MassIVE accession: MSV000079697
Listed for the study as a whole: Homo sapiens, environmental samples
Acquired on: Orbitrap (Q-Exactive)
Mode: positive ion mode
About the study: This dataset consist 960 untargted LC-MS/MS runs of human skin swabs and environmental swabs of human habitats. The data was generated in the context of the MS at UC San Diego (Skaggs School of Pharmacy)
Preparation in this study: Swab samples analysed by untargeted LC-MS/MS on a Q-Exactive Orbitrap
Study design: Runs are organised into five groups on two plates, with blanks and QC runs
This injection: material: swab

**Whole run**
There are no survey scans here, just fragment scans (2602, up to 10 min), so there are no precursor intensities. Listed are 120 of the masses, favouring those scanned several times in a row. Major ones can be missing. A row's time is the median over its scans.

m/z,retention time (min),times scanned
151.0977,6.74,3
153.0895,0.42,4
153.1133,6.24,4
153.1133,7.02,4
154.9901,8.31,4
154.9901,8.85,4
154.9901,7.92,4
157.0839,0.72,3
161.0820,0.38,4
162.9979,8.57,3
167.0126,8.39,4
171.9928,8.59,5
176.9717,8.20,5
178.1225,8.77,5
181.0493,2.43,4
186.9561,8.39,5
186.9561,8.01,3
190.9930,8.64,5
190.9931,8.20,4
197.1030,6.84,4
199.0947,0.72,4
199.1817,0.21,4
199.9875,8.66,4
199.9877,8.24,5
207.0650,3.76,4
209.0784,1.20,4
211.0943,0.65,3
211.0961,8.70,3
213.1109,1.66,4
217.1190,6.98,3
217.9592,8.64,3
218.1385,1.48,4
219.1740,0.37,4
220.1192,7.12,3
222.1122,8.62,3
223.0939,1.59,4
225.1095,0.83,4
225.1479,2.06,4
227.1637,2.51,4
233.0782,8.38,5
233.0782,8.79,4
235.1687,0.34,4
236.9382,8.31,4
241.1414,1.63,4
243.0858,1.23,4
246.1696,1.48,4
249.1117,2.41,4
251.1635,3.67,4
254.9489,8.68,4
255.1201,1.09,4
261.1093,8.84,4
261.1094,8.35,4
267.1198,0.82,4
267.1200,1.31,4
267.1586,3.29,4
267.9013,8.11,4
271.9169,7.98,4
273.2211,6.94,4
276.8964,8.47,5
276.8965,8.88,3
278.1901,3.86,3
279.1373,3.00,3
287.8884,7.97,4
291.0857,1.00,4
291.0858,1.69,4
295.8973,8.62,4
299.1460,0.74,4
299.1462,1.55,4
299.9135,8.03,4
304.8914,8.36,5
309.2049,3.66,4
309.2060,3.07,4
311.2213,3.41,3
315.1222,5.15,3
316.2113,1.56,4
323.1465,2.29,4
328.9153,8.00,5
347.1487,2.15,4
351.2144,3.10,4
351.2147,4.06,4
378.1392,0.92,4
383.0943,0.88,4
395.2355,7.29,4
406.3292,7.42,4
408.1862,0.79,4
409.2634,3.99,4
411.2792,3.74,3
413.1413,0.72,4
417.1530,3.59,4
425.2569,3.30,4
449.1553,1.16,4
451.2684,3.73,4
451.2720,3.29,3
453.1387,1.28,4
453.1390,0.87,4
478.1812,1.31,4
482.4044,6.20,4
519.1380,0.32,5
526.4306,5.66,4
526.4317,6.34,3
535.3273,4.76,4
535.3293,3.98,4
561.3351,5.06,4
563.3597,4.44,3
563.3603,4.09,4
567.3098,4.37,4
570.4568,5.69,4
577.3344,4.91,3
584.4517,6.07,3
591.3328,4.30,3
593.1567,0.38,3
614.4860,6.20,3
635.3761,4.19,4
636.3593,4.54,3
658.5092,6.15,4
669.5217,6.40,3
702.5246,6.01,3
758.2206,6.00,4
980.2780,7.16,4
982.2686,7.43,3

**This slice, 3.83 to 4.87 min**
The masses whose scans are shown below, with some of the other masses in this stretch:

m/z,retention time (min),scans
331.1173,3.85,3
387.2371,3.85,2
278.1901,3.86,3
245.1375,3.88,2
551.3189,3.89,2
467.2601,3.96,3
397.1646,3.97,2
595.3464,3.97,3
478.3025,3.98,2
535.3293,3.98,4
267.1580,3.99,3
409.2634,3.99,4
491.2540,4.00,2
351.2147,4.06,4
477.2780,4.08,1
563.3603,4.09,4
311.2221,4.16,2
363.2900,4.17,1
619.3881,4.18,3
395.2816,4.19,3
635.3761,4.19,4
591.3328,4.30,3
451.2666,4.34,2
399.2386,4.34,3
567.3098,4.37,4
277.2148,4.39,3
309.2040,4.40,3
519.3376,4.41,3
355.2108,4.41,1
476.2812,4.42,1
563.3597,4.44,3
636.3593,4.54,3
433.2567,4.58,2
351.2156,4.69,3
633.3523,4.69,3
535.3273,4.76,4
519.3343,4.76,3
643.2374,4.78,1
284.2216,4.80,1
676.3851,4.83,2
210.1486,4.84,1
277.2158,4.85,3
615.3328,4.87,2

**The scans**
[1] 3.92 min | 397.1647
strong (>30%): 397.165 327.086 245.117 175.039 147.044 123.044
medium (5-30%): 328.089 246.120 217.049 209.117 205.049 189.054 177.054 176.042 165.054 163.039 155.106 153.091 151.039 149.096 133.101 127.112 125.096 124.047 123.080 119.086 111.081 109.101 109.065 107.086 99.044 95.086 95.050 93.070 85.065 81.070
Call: Ion formula probably C23H25O6+.
Peak formulas, by exact mass: 81.070 C6H9+ | 85.065 C5H9O+ | 93.070 C7H9+ | 95.050 C6H7O+ | 95.086 C7H11+ | 99.044 C5H7O2+ | 107.086 C8H11+ | 109.065 C7H9O+ | 109.101 C8H13+ | 111.081 C7H11O+ | 119.086 C9H11+ | 123.044 C7H7O2+ | 127.112 C8H15O+ | 147.044 C9H7O2+ | 151.039 C8H7O3+ | 155.106 C9H15O2+ | 163.039 C9H7O3+ | 165.054 C9H9O3+ | 175.039 C10H7O3+ | 177.054 C10H9O3+ | 189.054 C11H9O3+ | 205.049 C11H9O4+ | 209.117 C12H17O3+ | 217.049 C12H9O4+ | 245.117 C15H17O3+ | 327.086 C18H15O6+ loss of C5H10 | 397.165 C23H25O6+ precursor

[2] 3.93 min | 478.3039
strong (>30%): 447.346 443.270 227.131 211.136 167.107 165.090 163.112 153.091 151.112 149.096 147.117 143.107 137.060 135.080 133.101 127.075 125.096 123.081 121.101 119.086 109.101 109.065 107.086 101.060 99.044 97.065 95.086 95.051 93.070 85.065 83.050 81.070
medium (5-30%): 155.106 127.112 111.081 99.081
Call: Ion formula probably C23H44NO9+.
Peak formulas, by exact mass: 81.070 C6H9+ | 83.050 C5H7O+ | 85.065 C5H9O+ | 93.070 C7H9+ | 95.086 C7H11+ | 97.065 C6H9O+ | 99.044 C5H7O2+ | 99.081 C6H11O+ | 101.060 C5H9O2+ | 107.086 C8H11+ | 109.065 C7H9O+ | 109.101 C8H13+ | 111.081 C7H11O+ | 119.086 C9H11+ | 127.075 C7H11O2+ | 127.112 C8H15O+ | 137.060 C8H9O2+ | 143.107 C8H15O2+ | 147.117 C11H15+ | 151.112 C10H15O+ | 155.106 C9H15O2+ | 163.112 C11H15O+ | 165.090 C10H13O2+ | 167.107 C10H15O2+ | 211.136 C15H17N+• | 227.131 C15H17NO+•

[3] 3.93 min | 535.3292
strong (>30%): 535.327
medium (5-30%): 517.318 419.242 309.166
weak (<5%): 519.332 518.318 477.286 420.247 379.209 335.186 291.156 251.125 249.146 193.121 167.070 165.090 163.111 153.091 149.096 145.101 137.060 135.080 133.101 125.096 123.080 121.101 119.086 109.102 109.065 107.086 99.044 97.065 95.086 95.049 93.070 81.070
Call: Neutral losses: H2O to 517.318. Small ions: 145.101 C11H13+, 119.086 C9H11+, 109.102 C8H13+, 109.065 C7H9O+, 107.086 C8H11+, 99.044 C5H7O2+, 97.065 C6H9O+, 95.086 C7H11+, 95.049 C6H7O+, 93.070 C7H9+, 81.070 C6H9+.

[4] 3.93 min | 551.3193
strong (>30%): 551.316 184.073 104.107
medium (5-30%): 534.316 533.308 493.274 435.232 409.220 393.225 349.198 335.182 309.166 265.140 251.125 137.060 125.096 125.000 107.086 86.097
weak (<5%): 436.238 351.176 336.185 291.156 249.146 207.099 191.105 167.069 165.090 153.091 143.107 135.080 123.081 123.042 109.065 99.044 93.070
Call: Small ions: 107.086 C8H11+, 104.107 C5H14NO+, 86.097 C5H12N+.

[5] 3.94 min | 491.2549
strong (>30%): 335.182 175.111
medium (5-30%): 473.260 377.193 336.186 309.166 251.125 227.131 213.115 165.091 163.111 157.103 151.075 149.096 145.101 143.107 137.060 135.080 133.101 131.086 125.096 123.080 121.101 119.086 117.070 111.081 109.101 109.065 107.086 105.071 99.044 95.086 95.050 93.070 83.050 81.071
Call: Small ions: 145.101 C11H13+, 131.086 C10H11+, 119.086 C9H11+, 117.070 C9H9+, 111.081 C7H11O+, 109.101 C8H13+, 109.065 C7H9O+, 107.086 C8H11+, 99.044 C5H7O2+, 95.086 C7H11+, 95.050 C6H7O+, 93.070 C7H9+, 83.050 C5H7O+.

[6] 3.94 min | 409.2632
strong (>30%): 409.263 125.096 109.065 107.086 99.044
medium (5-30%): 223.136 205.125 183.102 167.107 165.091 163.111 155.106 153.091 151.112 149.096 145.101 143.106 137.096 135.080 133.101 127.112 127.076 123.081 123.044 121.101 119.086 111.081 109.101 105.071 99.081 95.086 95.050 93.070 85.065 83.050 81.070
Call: Small ions: 151.112 C10H15O+, 145.101 C11H13+, 127.076 C7H11O2+, 119.086 C9H11+, 111.081 C7H11O+, 109.101 C8H13+, 109.065 C7H9O+, 107.086 C8H11+, 99.081 C6H11O+, 99.044 C5H7O2+, 95.086 C7H11+, 95.050 C6H7O+, 93.070 C7H9+, 85.065 C5H9O+, 83.050 C5H7O+, 81.070 C6H9+. Candidate ion formulas, none certain: C20H41O6S+, score 0.46.

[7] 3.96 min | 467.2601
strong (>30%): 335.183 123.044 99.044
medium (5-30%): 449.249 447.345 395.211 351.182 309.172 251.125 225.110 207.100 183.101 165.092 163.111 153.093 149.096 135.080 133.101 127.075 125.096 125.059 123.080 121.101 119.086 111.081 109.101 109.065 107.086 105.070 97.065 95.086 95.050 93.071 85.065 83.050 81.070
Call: Neutral losses: H2O to 449.249. Small ions: 165.092 C10H13O2+, 127.075 C7H11O2+, 119.086 C9H11+, 111.081 C7H11O+, 109.101 C8H13+, 109.065 C7H9O+, 107.086 C8H11+, 105.070 C8H9+, 99.044 C5H7O2+, 97.065 C6H9O+, 95.086 C7H11+, 95.050 C6H7O+, 85.065 C5H9O+, 83.050 C5H7O+, 81.070 C6H9+. Candidate ion formulas, none certain: C23H40NaO8+, score 0.14.

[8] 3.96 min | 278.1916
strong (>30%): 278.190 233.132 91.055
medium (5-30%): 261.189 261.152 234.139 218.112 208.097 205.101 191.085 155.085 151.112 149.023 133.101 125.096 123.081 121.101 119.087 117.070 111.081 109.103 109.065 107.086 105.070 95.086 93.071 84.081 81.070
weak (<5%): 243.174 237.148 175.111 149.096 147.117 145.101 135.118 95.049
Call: Ion formula C20H24N+; adduct and structure open. A better scan would help confirm this.
Peak formulas, by exact mass: 81.070 C6H9+ | 84.081 C5H10N+ | 91.055 C7H7+ | 95.086 C7H11+ | 105.070 C8H9+ | 107.086 C8H11+ | 117.070 C9H9+ | 145.101 C11H13+ | 147.117 C11H15+ | 155.085 C12H11+ | 191.085 C15H11+ loss of C5H13N | 205.101 C16H13+ loss of C4H11N | 233.132 C18H17+ loss of C2H7N | 234.139 C18H18+• | 278.190 C20H24N+ precursor

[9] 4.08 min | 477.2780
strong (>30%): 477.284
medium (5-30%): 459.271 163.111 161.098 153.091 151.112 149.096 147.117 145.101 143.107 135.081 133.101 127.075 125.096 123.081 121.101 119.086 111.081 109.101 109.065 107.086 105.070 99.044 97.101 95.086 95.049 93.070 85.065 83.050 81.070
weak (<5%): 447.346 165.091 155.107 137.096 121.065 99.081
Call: Candidate ion formulas, none certain: C34H37O2+, score 0.66; C22H41N2O9+, score 0.21; C26H41N2O4S+, score 0.13. Assuming C34H37O2+: fragment formulas: 165.091 C10H13O2+, 163.111 C11H15O+, 155.107 C9H15O2+, 151.112 C10H15O+, 147.117 C11H15+, 145.101 C11H13+, 143.107 C8H15O2+, 137.096 C9H13O+, 127.075 C7H11O2+, 121.065 C8H9O+, 119.086 C9H11+, 111.081 C7H11O+, 109.101 C8H13+, 109.065 C7H9O+, 107.086 C8H11+, 105.070 C8H9+, 99.081 C6H11O+, 99.044 C5H7O2+, 97.101 C7H13+, 95.086 C7H11+, 95.049 C6H7O+, 93.070 C7H9+, 85.065 C5H9O+, 83.050 C5H7O+, 81.070 C6H9+.

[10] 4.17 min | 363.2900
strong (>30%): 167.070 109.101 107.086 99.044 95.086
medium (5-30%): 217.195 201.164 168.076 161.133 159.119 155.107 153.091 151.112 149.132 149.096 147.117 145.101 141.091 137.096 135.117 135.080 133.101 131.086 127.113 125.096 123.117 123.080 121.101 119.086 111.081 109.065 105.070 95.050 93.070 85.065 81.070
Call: Ion formula probably C23H39O3+.
Peak formulas, by exact mass: 81.070 C6H9+ | 85.065 C5H9O+ | 93.070 C7H9+ | 95.050 C6H7O+ | 95.086 C7H11+ | 99.044 C5H7O2+ | 105.070 C8H9+ | 107.086 C8H11+ | 109.065 C7H9O+ | 109.101 C8H13+ | 111.081 C7H11O+ | 119.086 C9H11+ | 123.117 C9H15+ | 131.086 C10H11+ | 135.117 C10H15+ | 137.096 C9H13O+ | 141.091 C8H13O2+ | 145.101 C11H13+ | 147.117 C11H15+ | 149.132 C11H17+ | 151.112 C10H15O+ | 155.107 C9H15O2+ | 161.133 C12H17+ | 167.070 C9H11O3+ | 201.164 C15H21+ | 217.195 C16H25+

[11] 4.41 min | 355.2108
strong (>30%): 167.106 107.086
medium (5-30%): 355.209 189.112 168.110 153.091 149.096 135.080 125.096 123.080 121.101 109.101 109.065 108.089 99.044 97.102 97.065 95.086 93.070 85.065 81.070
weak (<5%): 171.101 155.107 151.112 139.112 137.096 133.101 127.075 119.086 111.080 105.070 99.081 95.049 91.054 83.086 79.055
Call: Ion C19H31O6+, likely [M+H]+ of C19H30O6; structure open.
Peak formulas, by exact mass: 81.070 C6H9+ | 83.086 C6H11+ | 85.065 C5H9O+ | 93.070 C7H9+ | 95.086 C7H11+ | 97.065 C6H9O+ | 97.102 C7H13+ | 99.044 C5H7O2+ | 99.081 C6H11O+ | 105.070 C8H9+ | 107.086 C8H11+ | 109.065 C7H9O+ | 109.101 C8H13+ | 111.080 C7H11O+ | 119.086 C9H11+ | 137.096 C9H13O+ | 139.112 C9H15O+ | 151.112 C10H15O+ | 167.106 C10H15O2+ | 189.112 C9H17O4+ | 355.209 C19H31O6+ precursor

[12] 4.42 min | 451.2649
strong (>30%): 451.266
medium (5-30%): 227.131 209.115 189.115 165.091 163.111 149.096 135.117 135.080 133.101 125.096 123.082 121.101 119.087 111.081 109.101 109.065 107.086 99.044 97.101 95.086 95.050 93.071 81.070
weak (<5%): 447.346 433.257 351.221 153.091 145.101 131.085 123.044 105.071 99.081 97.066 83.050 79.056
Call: Small ions: 145.101 C11H13+, 135.117 C10H15+, 131.085 C10H11+, 123.044 C7H7O2+, 111.081 C7H11O+, 109.101 C8H13+, 109.065 C7H9O+, 107.086 C8H11+, 99.081 C6H11O+, 99.044 C5H7O2+, 97.101 C7H13+, 95.086 C7H11+, 95.050 C6H7O+, 83.050 C5H7O+, 81.070 C6H9+.

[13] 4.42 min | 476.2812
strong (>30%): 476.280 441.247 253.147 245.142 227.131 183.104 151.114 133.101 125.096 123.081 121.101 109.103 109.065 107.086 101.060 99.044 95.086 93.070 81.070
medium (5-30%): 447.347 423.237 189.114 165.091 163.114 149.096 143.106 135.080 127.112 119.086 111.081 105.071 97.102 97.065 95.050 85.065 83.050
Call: Small ions: 127.112 C8H15O+, 119.086 C9H11+, 111.081 C7H11O+, 109.065 C7H9O+, 107.086 C8H11+, 101.060 C5H9O2+, 99.044 C5H7O2+, 97.102 C7H13+, 97.065 C6H9O+, 95.086 C7H11+, 95.050 C6H7O+, 93.070 C7H9+, 85.065 C5H9O+, 83.050 C5H7O+, 81.070 C6H9+. Candidate ion formulas, none certain: C27H42NO4S+, score 0.31.

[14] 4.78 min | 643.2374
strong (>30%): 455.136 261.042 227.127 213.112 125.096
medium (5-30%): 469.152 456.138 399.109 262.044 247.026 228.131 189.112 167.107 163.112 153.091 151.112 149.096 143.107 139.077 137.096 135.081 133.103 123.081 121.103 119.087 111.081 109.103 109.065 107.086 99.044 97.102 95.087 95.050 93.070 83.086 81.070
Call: Small ions: 151.112 C10H15O+, 143.107 C8H15O2+, 137.096 C9H13O+, 111.081 C7H11O+, 109.065 C7H9O+, 107.086 C8H11+, 99.044 C5H7O2+, 97.102 C7H13+, 95.050 C6H7O+, 93.070 C7H9+, 83.086 C6H11+, 81.070 C6H9+.

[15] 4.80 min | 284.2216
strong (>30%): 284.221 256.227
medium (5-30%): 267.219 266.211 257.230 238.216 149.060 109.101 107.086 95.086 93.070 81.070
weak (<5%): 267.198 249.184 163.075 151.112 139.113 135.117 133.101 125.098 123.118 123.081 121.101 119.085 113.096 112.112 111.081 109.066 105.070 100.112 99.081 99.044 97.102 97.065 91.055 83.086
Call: Ion formula C16H30NO3+; adduct and structure open.
Peak formulas, by exact mass: 81.070 C6H9+ | 83.086 C6H11+ | 91.055 C7H7+ | 93.070 C7H9+ | 95.086 C7H11+ | 97.065 C6H9O+ | 97.102 C7H13+ | 99.044 C5H7O2+ | 99.081 C6H11O+ | 100.112 C6H14N+ | 105.070 C8H9+ | 107.086 C8H11+ | 109.101 C8H13+ | 111.081 C7H11O+ | 112.112 C7H14N+ | 113.096 C7H13O+ | 119.085 C9H11+ | 135.117 C10H15+ | 149.060 C9H9O2+ | 151.112 C10H15O+ | 238.216 C15H28NO+ loss of CH2O2 | 249.184 C16H25O2+ loss of H2O + NH3 | 256.227 C15H30NO2+ loss of CO | 266.211 C16H28NO2+ loss of H2O | 284.221 C16H30NO3+ precursor

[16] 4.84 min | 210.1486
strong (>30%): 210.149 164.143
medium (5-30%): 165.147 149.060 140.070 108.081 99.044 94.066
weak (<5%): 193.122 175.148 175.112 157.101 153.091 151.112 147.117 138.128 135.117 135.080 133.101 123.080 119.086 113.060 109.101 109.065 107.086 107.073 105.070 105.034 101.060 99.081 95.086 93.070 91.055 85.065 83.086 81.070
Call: Ion formula C12H20NO2+; adduct and structure open.
Peak formulas, by exact mass: 81.070 C6H9+ | 85.065 C5H9O+ | 93.070 C7H9+ | 94.066 C6H8N+ | 95.086 C7H11+ | 99.044 C5H7O2+ | 105.034 C7H5O+ | 107.086 C8H11+ | 108.081 C7H10N+ | 109.101 C8H13+ | 135.117 C10H15+ loss of C2H5NO2 | 140.070 C7H10NO2+ loss of C5H10 | 164.143 C11H18N+ loss of CH2O2 | 175.112 C12H15O+ loss of H2O + NH3 | 193.122 C12H17O2+ loss of NH3 | 210.149 C12H20NO2+ precursor

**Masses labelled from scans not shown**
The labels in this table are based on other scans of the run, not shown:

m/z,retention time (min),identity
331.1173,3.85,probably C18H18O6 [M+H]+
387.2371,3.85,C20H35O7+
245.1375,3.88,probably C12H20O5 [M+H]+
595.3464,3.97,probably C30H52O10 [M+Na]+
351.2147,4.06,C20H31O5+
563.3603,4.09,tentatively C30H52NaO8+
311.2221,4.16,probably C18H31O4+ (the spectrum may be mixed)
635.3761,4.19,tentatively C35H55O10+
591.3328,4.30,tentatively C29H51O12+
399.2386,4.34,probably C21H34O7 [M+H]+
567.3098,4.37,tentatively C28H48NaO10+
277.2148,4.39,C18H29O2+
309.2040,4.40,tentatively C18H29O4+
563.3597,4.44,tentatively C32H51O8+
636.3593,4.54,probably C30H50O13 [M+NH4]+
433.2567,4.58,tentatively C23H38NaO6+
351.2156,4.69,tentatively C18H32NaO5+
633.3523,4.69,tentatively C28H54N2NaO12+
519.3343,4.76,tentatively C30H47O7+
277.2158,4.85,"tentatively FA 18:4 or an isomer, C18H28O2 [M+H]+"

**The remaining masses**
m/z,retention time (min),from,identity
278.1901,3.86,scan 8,probably C20H24N+
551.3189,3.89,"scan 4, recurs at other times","not assigned (perhaps background, or a peak's tail)"
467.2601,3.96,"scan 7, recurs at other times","not assigned (perhaps background, or a peak's tail)"
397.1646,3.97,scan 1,tentatively C23H25O6+
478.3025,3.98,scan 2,tentatively C23H44NO9+
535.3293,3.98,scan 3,not assigned
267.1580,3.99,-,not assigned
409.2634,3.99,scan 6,not assigned
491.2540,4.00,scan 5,not assigned
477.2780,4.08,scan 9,not assigned
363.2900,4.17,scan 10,tentatively C23H39O3+
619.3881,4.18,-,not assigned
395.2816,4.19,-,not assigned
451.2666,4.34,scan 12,not assigned
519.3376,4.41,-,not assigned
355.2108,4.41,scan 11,probably C19H30O6 [M+H]+
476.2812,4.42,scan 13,not assigned
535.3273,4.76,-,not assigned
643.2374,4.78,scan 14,not assigned
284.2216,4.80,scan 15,C16H30NO3+
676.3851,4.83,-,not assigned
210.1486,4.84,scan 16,C12H20NO2+
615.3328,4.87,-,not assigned